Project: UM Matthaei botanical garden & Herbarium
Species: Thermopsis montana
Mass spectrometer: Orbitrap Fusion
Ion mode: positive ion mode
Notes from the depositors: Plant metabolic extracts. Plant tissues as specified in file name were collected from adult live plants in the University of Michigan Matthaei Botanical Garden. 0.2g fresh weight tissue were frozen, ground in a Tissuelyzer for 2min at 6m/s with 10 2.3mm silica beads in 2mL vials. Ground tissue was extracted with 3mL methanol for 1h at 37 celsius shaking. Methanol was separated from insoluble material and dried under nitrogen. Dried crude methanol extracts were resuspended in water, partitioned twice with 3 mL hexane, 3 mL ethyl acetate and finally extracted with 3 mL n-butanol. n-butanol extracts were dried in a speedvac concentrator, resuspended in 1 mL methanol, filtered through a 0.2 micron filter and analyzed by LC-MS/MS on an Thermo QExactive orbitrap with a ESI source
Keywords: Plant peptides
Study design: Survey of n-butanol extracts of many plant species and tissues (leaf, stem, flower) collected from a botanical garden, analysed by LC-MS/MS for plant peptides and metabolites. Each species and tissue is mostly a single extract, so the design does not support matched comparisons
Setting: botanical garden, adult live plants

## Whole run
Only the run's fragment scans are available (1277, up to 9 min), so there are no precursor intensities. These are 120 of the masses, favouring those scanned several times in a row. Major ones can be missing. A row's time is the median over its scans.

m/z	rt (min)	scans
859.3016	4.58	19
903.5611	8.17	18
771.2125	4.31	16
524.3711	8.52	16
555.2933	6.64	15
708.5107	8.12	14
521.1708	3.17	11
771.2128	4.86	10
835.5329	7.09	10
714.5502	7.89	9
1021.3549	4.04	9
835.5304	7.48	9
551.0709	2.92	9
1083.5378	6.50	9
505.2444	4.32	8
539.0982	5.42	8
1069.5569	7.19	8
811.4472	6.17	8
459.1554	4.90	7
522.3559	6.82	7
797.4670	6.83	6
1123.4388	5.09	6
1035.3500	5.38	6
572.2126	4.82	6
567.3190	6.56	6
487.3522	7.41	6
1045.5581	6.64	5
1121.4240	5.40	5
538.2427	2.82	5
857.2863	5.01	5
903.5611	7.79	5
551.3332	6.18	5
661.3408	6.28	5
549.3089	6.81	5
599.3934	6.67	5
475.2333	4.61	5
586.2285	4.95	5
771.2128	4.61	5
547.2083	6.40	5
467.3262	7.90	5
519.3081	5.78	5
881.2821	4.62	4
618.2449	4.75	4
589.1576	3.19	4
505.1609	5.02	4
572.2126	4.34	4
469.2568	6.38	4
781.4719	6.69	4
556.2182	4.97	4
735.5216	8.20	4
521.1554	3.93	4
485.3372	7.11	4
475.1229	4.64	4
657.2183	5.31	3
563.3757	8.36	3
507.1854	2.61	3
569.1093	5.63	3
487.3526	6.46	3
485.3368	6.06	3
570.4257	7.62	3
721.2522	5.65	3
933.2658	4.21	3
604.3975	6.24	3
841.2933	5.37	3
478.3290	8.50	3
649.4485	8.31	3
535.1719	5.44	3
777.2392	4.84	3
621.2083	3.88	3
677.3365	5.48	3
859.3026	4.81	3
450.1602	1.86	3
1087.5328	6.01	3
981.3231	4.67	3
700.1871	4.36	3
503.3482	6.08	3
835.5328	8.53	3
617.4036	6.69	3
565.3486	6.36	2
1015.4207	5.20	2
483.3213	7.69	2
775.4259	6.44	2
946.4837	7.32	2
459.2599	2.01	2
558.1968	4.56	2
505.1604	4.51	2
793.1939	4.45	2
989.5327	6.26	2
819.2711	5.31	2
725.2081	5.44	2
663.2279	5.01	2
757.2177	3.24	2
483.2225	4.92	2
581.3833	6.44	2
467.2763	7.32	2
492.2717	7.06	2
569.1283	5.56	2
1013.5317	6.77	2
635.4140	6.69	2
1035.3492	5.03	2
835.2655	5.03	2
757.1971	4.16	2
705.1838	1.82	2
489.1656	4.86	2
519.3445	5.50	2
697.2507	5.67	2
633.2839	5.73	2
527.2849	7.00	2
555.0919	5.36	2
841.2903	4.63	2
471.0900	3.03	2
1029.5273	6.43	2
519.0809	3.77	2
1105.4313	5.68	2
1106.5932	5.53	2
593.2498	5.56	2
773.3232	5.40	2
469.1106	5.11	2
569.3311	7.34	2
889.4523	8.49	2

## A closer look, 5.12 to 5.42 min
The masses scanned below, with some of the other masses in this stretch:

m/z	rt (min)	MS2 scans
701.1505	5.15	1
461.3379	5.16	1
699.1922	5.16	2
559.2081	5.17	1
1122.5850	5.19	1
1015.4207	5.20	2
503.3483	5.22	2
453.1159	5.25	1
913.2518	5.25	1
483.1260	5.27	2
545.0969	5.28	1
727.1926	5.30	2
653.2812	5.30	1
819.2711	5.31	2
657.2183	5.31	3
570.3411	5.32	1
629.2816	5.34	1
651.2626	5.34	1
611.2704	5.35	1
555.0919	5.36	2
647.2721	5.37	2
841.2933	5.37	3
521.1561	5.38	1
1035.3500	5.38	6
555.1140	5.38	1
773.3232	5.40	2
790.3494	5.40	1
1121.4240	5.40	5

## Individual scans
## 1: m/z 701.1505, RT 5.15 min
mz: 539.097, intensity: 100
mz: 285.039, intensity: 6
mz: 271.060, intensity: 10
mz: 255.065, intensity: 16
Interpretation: Tentative composition C36H29O15+. (p = 0.86).
Peak assignments: 255.065 C15H11O4+; 271.060 C15H11O5+; 285.039 C15H9O6+; 539.097 C30H19O10+
Ranked candidates: O=c1cc(-c2ccc(O)cc2)oc2c(-c3c(O)cc(O)c4c(=O)cc(-c5ccc(OC6OC(CO)C(O)C(O)C6O)cc5)oc34)c(O)cc(O)c12 as [M+H]+ 0.08; O=c1c(-c2c(OC3OC(CO)C(O)C(O)C3O)cc(O)c3c(=O)cc(-c4ccc(O)cc4)oc23)c(-c2ccc(O)cc2)oc2cc(O)cc(O)c12 as [M+H]+ (in silico) 0.04; fukugiside, O=C1c2c(O)cc(O)cc2OC(c2ccc(O)cc2)C1c1c(OC2OC(CO)C(O)C(O)C2O)cc(O)c2c(=O)cc(-c3ccc(O)c(O)c3)oc12 as [M+H-H2O]+ 0.03; not listed 0.85

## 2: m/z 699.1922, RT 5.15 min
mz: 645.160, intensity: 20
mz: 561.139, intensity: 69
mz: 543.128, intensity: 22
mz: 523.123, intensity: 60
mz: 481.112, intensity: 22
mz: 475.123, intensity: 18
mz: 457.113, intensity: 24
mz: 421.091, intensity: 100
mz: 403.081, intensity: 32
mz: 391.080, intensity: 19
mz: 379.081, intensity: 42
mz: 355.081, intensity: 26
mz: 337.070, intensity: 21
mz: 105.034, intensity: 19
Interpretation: C34H35O16+; most likely C34H34O16 as [M+H]+. No structure assigned. (p = 0.99).
Peak assignments: 105.034 C7H5O+; 337.070 C19H13O6+; 355.081 C19H15O7+; 379.081 C21H15O7+; 391.080 C22H15O7+; 403.081 C23H15O7+; 421.091 C23H17O8+; 457.113 C23H21O10+; 475.123 C23H23O11+; 481.112 C25H21O10+; 523.123 C27H23O11+; 561.139 C30H25O11+; 645.160 C34H29O13+ (loss of 3 H2O)

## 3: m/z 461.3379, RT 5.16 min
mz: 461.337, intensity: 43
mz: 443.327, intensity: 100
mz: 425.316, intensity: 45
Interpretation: C27H45N2O4+; most likely C27H44N2O4 as [M+H]+. No structure assigned. (p = 0.71).
Peak assignments: 425.316 C27H41N2O2+ (loss of 2 H2O); 443.327 C27H43N2O3+ (loss of H2O); 461.337 precursor

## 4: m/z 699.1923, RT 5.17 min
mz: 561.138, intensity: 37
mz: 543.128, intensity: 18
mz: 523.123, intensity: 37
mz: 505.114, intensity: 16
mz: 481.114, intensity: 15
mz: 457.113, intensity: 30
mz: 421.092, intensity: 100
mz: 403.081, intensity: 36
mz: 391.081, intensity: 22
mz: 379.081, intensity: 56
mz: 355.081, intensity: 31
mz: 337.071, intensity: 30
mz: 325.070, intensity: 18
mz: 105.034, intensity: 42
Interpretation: C34H35O16+; most likely C34H34O16 as [M+H]+. No structure assigned. (p = 0.99).
Peak assignments: 105.034 C7H5O+; 325.070 C18H13O6+; 337.071 C19H13O6+; 355.081 C19H15O7+; 379.081 C21H15O7+; 391.081 C22H15O7+; 403.081 C23H15O7+; 421.092 C23H17O8+; 457.113 C23H21O10+; 481.114 C25H21O10+; 505.114 C27H21O10+; 523.123 C27H23O11+; 561.138 C30H25O11+

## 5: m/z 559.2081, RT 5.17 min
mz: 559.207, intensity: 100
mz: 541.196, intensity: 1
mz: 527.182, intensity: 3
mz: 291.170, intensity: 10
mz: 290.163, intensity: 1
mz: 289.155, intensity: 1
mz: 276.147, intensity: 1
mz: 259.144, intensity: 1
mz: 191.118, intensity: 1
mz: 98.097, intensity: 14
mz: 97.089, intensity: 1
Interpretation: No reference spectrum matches. Candidate ion formulas, none certain: C31H31N2O8+ 0.37. Losses from the precursor: CH4O to 527.182. Low-mass fragments fit 98.097 C6H12N+.

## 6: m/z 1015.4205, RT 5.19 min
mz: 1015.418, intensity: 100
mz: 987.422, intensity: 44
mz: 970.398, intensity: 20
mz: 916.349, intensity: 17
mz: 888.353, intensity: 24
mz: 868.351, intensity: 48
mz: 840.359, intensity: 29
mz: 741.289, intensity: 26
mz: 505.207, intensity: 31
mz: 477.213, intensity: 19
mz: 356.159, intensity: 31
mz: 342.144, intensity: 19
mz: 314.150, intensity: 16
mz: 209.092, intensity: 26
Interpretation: Tentative composition C53H59N8O13+. (p = 0.56).
Peak assignments: 209.092 C10H13N2O3+; 314.150 C17H20N3O3+; 342.144 C18H20N3O4+; 868.351 C44H50N7O12+; 888.353 C47H50N7O11+; 916.349 C48H50N7O12+ (loss of C5H9NO); 970.398 C52H56N7O12+ (loss of CH3NO); 987.422 C52H59N8O12+ (loss of CO); 1015.418 precursor

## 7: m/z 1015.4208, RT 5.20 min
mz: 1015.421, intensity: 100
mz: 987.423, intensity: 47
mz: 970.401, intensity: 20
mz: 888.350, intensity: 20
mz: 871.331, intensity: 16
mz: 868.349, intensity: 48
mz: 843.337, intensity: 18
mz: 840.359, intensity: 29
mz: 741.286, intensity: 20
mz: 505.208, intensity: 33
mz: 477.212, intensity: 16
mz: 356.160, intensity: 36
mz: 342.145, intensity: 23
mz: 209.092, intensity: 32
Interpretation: Tentative composition C53H59N8O13+. (p = 0.56).
Peak assignments: 209.092 C10H13N2O3+; 342.145 C18H20N3O4+; 356.160 C19H22N3O4+; 970.401 C52H56N7O12+ (loss of CH3NO); 987.423 C52H59N8O12+ (loss of CO); 1015.421 precursor

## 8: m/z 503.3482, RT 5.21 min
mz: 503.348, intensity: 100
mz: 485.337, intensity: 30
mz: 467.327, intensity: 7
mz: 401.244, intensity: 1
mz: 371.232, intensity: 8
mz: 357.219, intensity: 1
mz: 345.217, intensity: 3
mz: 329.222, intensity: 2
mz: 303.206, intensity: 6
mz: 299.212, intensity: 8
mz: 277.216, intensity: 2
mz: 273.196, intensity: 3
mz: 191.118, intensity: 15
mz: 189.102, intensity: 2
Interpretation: Ion formula C29H47N2O5+; adduct and structure open. (p = 0.99). Likely class: Lupin alkaloids.
Peak assignments: 189.102 C11H13N2O+; 191.118 C11H15N2O+; 273.196 C17H25N2O+; 277.216 C18H29O2+; 299.212 C19H27N2O+; 303.206 C18H27N2O2+; 329.222 C20H29N2O2+; 345.217 C20H29N2O3+; 371.232 C22H31N2O3+; 467.327 C29H43N2O3+ (loss of 2 H2O); 485.337 C29H45N2O4+ (loss of H2O); 503.348 precursor

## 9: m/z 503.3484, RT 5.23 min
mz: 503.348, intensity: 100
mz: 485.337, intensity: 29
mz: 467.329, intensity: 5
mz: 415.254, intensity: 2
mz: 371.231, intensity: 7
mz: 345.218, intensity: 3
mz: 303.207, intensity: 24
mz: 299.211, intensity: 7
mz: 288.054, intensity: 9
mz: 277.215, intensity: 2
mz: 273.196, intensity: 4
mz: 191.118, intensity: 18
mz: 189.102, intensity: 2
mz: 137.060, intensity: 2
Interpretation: Ion formula C29H47N2O5+; adduct and structure open. (p = 0.99). Likely class: Lupin alkaloids.
Peak assignments: 137.060 C8H9O2+; 189.102 C11H13N2O+; 191.118 C11H15N2O+; 273.196 C17H25N2O+; 277.215 C18H29O2+; 299.211 C19H27N2O+; 303.207 C18H27N2O2+; 345.218 C20H29N2O3+; 371.231 C22H31N2O3+; 467.329 C29H43N2O3+ (loss of 2 H2O); 485.337 C29H45N2O4+ (loss of H2O); 503.348 precursor

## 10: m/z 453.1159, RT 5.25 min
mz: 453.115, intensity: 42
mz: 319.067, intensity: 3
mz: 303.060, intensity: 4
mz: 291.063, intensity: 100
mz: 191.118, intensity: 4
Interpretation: Tentative composition C22H22NaO9+. (p = 0.73).
Peak assignments: 291.063 C16H12NaO4+; 453.115 precursor

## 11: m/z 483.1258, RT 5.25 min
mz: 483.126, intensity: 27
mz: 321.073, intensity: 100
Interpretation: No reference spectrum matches. Candidate ion formulas, none certain: C20H23N2O12+ 0.16. Losses from the precursor: C6H10O5 to 321.073.

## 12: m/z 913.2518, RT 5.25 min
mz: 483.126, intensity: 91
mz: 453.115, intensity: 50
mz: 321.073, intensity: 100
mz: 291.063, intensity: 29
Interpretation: Tentative composition C40H47O24+. What was isolated is the M+2 isotope of that ion.

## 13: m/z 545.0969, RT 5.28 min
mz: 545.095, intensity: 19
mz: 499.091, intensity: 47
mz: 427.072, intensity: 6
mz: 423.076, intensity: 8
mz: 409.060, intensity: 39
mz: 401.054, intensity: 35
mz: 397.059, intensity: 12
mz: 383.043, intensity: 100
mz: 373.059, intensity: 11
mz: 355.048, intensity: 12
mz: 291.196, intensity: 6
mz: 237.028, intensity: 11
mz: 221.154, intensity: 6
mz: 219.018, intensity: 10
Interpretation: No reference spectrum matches. No confident formula. Losses from the precursor: CH2O2 to 499.091, C6H10O5 to 383.043.

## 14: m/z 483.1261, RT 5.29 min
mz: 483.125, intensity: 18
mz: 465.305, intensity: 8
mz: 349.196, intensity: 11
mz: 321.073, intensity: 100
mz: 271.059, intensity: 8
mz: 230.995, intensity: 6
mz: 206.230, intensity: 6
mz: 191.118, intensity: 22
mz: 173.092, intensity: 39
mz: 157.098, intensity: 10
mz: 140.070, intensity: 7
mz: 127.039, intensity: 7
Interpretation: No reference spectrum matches. No confident formula. Losses from the precursor: C6H10O5 to 321.073. Low-mass fragments fit 173.092 C7H13N2O3+, 157.098 C7H13N2O2+.

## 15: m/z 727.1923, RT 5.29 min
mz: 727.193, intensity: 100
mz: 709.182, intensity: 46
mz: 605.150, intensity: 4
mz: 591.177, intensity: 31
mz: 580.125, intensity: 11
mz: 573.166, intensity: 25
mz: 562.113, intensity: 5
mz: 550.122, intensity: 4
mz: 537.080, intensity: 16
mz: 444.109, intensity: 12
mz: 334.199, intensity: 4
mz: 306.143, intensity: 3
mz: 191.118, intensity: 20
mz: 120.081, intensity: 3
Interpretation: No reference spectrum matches. Candidate ion formulas, none certain: C41H31N2O11+ 0.12. Losses from the precursor: H2O to 709.182. Low-mass fragments fit 120.081 C8H10N+.

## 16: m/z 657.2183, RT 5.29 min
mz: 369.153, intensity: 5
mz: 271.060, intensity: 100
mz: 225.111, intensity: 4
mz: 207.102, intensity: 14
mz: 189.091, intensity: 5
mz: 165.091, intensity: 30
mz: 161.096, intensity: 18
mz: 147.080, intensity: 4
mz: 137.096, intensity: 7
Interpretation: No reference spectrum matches. Candidate ion formulas, none certain: C33H37O14+ 0.77. The first would be C33H36O14 as [M+H]+. Assuming C33H37O14+: assigned ions: 369.153 C18H25O8+, 271.060 C15H11O5+, 207.102 C12H15O3+, 189.091 C12H13O2+, 165.091 C10H13O2+, 161.096 C11H13O+, 137.096 C9H13O+.

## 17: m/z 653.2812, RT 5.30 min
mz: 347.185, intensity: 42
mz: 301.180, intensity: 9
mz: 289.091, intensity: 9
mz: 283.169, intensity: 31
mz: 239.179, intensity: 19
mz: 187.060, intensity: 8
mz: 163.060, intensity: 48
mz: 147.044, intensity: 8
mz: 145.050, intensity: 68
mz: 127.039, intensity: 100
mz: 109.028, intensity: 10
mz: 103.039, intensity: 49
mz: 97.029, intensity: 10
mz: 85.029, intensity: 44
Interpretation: C32H45O14+; most likely C32H44O14 as [M+H]+. No structure assigned. (p = 0.81).
Peak assignments: 85.029 C4H5O2+; 97.029 C5H5O2+; 103.039 C4H7O3+; 109.028 C6H5O2+; 127.039 C6H7O3+; 145.050 C6H9O4+; 147.044 C9H7O2+; 163.060 C6H11O5+; 187.060 C8H11O5+; 239.179 C18H23+; 283.169 C19H23O2+; 289.091 C12H17O8+; 301.180 C19H25O3+; 347.185 C20H27O5+

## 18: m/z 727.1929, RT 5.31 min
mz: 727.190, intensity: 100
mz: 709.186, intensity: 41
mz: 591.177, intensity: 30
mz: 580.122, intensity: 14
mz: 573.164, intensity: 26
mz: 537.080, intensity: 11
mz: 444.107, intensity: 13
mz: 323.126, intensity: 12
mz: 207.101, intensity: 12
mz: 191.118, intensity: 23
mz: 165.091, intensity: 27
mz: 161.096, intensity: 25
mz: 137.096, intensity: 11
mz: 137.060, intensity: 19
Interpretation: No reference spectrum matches. No confident formula. Low-mass fragments fit 137.096 C9H13O+.

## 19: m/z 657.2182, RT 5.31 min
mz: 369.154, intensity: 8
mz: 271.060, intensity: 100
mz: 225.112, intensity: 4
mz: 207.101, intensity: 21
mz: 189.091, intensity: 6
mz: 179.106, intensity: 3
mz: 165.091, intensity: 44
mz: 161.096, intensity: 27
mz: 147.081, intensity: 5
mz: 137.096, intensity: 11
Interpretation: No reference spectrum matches. Candidate ion formulas, none certain: C33H37O14+ 0.68. The first would be C33H36O14 as [M+H]+. Assuming C33H37O14+: fragment formulas: 369.154 C18H25O8+, 271.060 C15H11O5+, 225.112 C12H17O4+, 207.101 C12H15O3+, 189.091 C12H13O2+, 165.091 C10H13O2+, 161.096 C11H13O+, 147.081 C10H11O+, 137.096 C9H13O+.

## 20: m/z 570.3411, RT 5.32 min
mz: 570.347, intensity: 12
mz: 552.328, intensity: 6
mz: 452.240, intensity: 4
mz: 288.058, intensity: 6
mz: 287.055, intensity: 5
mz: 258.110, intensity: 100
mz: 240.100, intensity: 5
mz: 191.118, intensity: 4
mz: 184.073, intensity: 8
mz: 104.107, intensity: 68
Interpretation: A weak lead: LPC 18:1;O3, C26H52NO10P, [M+H]+. A better scan would help confirm this. (p = 0.86).
Peak assignments: 104.107 C5H14NO+; 184.073 C5H15NO4P+; 240.100 C8H19NO5P+; 258.110 C8H21NO6P+; 452.240 C20H39NO8P+; 552.328 C26H51NO9P+ (loss of H2O); 570.347 precursor

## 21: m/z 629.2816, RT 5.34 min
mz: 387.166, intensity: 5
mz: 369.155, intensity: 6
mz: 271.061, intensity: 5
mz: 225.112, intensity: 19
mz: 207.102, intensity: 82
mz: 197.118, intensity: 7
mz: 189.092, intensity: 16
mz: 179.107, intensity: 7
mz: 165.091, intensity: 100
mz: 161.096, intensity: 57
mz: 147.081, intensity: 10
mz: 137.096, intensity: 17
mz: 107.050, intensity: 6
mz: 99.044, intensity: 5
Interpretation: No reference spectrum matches. Candidate ion formulas, none certain: C30H45O14+ 0.73. The first would be C30H44O14 as [M+H]+. Assuming C30H45O14+: fragments: 387.166 C18H27O9+, 369.155 C18H25O8+, 271.061 C15H11O5+, 225.112 C12H17O4+, 207.102 C12H15O3+, 197.118 C11H17O3+, 189.092 C12H13O2+, 179.107 C11H15O2+, 165.091 C10H13O2+, 161.096 C11H13O+, 147.081 C10H11O+, 137.096 C9H13O+, 107.050 C7H7O+, 99.044 C5H7O2+.

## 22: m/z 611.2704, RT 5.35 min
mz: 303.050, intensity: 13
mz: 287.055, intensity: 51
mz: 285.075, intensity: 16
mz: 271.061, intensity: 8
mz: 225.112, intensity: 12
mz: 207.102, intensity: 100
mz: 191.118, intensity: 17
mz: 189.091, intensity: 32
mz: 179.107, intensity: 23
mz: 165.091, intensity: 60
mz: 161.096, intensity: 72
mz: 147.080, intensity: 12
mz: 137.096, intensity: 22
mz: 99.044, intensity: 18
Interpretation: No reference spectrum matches. No confident formula. Low-mass fragments fit 99.044 C5H7O2+.

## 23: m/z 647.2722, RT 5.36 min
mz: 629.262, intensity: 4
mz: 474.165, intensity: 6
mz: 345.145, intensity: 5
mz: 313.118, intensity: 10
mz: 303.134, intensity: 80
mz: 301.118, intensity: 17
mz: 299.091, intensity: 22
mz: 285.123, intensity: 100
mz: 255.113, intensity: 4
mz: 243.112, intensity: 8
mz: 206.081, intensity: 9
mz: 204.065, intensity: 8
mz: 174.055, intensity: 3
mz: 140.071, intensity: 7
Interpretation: Tentative composition C33H43O13+. Another ion of the same compound would help confirm this. Some main peaks are unassigned, so the spectrum may be mixed.

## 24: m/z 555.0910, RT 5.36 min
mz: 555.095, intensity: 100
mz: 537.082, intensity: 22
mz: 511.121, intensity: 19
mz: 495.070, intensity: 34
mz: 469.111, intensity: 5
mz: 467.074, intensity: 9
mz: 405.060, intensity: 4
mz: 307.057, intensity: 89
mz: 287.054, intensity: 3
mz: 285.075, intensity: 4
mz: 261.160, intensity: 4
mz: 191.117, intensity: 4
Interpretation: Tentative composition C30H19O11+.

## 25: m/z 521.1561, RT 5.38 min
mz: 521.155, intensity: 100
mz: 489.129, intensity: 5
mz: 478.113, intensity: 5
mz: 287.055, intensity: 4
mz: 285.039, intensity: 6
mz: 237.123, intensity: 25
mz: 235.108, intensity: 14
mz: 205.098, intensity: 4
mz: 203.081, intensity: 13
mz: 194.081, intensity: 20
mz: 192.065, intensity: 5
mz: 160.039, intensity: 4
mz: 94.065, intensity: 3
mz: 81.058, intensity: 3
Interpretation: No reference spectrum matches. Candidate ion formulas, none certain: C27H25N2O9+ 0.11. Losses from the precursor: CH4O to 489.129. Low-mass fragments fit 94.065 C6H8N+.

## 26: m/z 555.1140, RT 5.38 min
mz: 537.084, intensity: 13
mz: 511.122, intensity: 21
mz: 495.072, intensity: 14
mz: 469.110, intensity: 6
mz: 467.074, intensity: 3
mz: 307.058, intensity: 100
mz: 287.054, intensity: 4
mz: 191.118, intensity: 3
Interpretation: Tentatively Biochanin A 7-(6-malonylglucoside), COc1ccc(-c2coc3cc(OC4OC(COC(=O)CC(=O)O)C(O)C(O)C4O)cc(O)c3c2=O)cc1 or a related isomer (C25H24O13, [M+Na]+). (p = 0.68).
Peak assignments: 307.058 C16H12NaO5+; 469.110 C22H22NaO10+ (loss of C3H2O3); 511.122 C24H24NaO11+ (loss of CO2)
Ranked candidates for C25H24O13 [M+Na]+: Biochanin A 7-(6-malonylglucoside), COc1ccc(-c2coc3cc(OC4OC(COC(=O)CC(=O)O)C(O)C(O)C4O)cc(O)c3c2=O)cc1 0.07; COc1ccc(-c2cc(=O)c3c(O)cc(OC4OC(COC(=O)CC(=O)O)C(O)C(O)C4O)cc3o2)cc1 0.07; not listed 0.86

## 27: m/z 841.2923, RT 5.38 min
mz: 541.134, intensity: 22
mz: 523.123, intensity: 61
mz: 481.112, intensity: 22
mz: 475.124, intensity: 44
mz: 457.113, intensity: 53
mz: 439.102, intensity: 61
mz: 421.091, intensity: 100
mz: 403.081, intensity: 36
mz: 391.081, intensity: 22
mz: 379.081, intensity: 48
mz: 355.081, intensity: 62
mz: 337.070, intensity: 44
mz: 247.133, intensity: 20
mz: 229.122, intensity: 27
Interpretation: C42H49O18+; most likely C42H48O18 as [M+H]+. No structure assigned. (p = 0.76).
Peak assignments: 229.122 C15H17O2+; 247.133 C15H19O3+; 337.070 C19H13O6+; 355.081 C19H15O7+; 379.081 C21H15O7+; 391.081 C22H15O7+; 403.081 C23H15O7+; 421.091 C23H17O8+; 439.102 C23H19O9+; 457.113 C23H21O10+; 475.124 C23H23O11+; 481.112 C25H21O10+; 523.123 C27H23O11+; 541.134 C27H25O12+

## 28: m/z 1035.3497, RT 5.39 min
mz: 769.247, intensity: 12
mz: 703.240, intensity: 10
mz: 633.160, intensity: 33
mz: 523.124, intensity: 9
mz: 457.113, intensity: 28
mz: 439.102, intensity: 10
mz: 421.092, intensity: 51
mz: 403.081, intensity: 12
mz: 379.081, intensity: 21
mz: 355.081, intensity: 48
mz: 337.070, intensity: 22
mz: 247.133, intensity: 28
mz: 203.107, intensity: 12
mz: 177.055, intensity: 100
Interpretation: C50H60NaO22+; most likely C25H30O11 as [2M+Na]+. No structure assigned. Another ion of the same compound would help confirm this. (p = 0.77).
Peak assignments: 177.055 C10H9O3+; 203.107 C13H15O2+; 247.133 C15H19O3+

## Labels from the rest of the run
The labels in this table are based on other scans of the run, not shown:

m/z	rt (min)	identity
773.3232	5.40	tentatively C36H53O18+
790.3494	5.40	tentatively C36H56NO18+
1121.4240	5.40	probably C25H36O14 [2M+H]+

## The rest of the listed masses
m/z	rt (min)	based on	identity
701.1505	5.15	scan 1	tentatively C36H29O15+
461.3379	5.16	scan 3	probably C27H44N2O4 [M+H]+
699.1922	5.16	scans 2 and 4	probably C34H34O16 [M+H]+
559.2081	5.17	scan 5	unlabelled
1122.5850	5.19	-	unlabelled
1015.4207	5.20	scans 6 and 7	tentatively C53H59N8O13+
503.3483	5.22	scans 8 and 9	C29H47N2O5+
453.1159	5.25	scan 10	tentatively C22H22NaO9+
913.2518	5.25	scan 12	perhaps an isotope peak of C40H47O24+
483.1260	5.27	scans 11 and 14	unlabelled
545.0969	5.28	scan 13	unlabelled
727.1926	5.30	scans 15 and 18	unlabelled
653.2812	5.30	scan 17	probably C32H44O14 [M+H]+
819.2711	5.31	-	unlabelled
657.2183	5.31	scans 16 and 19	unlabelled
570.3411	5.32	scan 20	tentatively LPC 18:1;O3, C26H52NO10P [M+H]+
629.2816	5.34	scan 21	unlabelled
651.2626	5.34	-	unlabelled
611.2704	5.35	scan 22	unlabelled
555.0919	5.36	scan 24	tentatively C30H19O11+
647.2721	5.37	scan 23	tentatively C33H43O13+ (the spectrum may be mixed)
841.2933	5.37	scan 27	probably C42H48O18 [M+H]+
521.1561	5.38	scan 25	unlabelled
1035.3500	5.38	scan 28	probably C25H30O11 [2M+Na]+
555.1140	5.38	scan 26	tentatively Biochanin A 7-(6-malonylglucoside) or an isomer, C25H24O13 [M+Na]+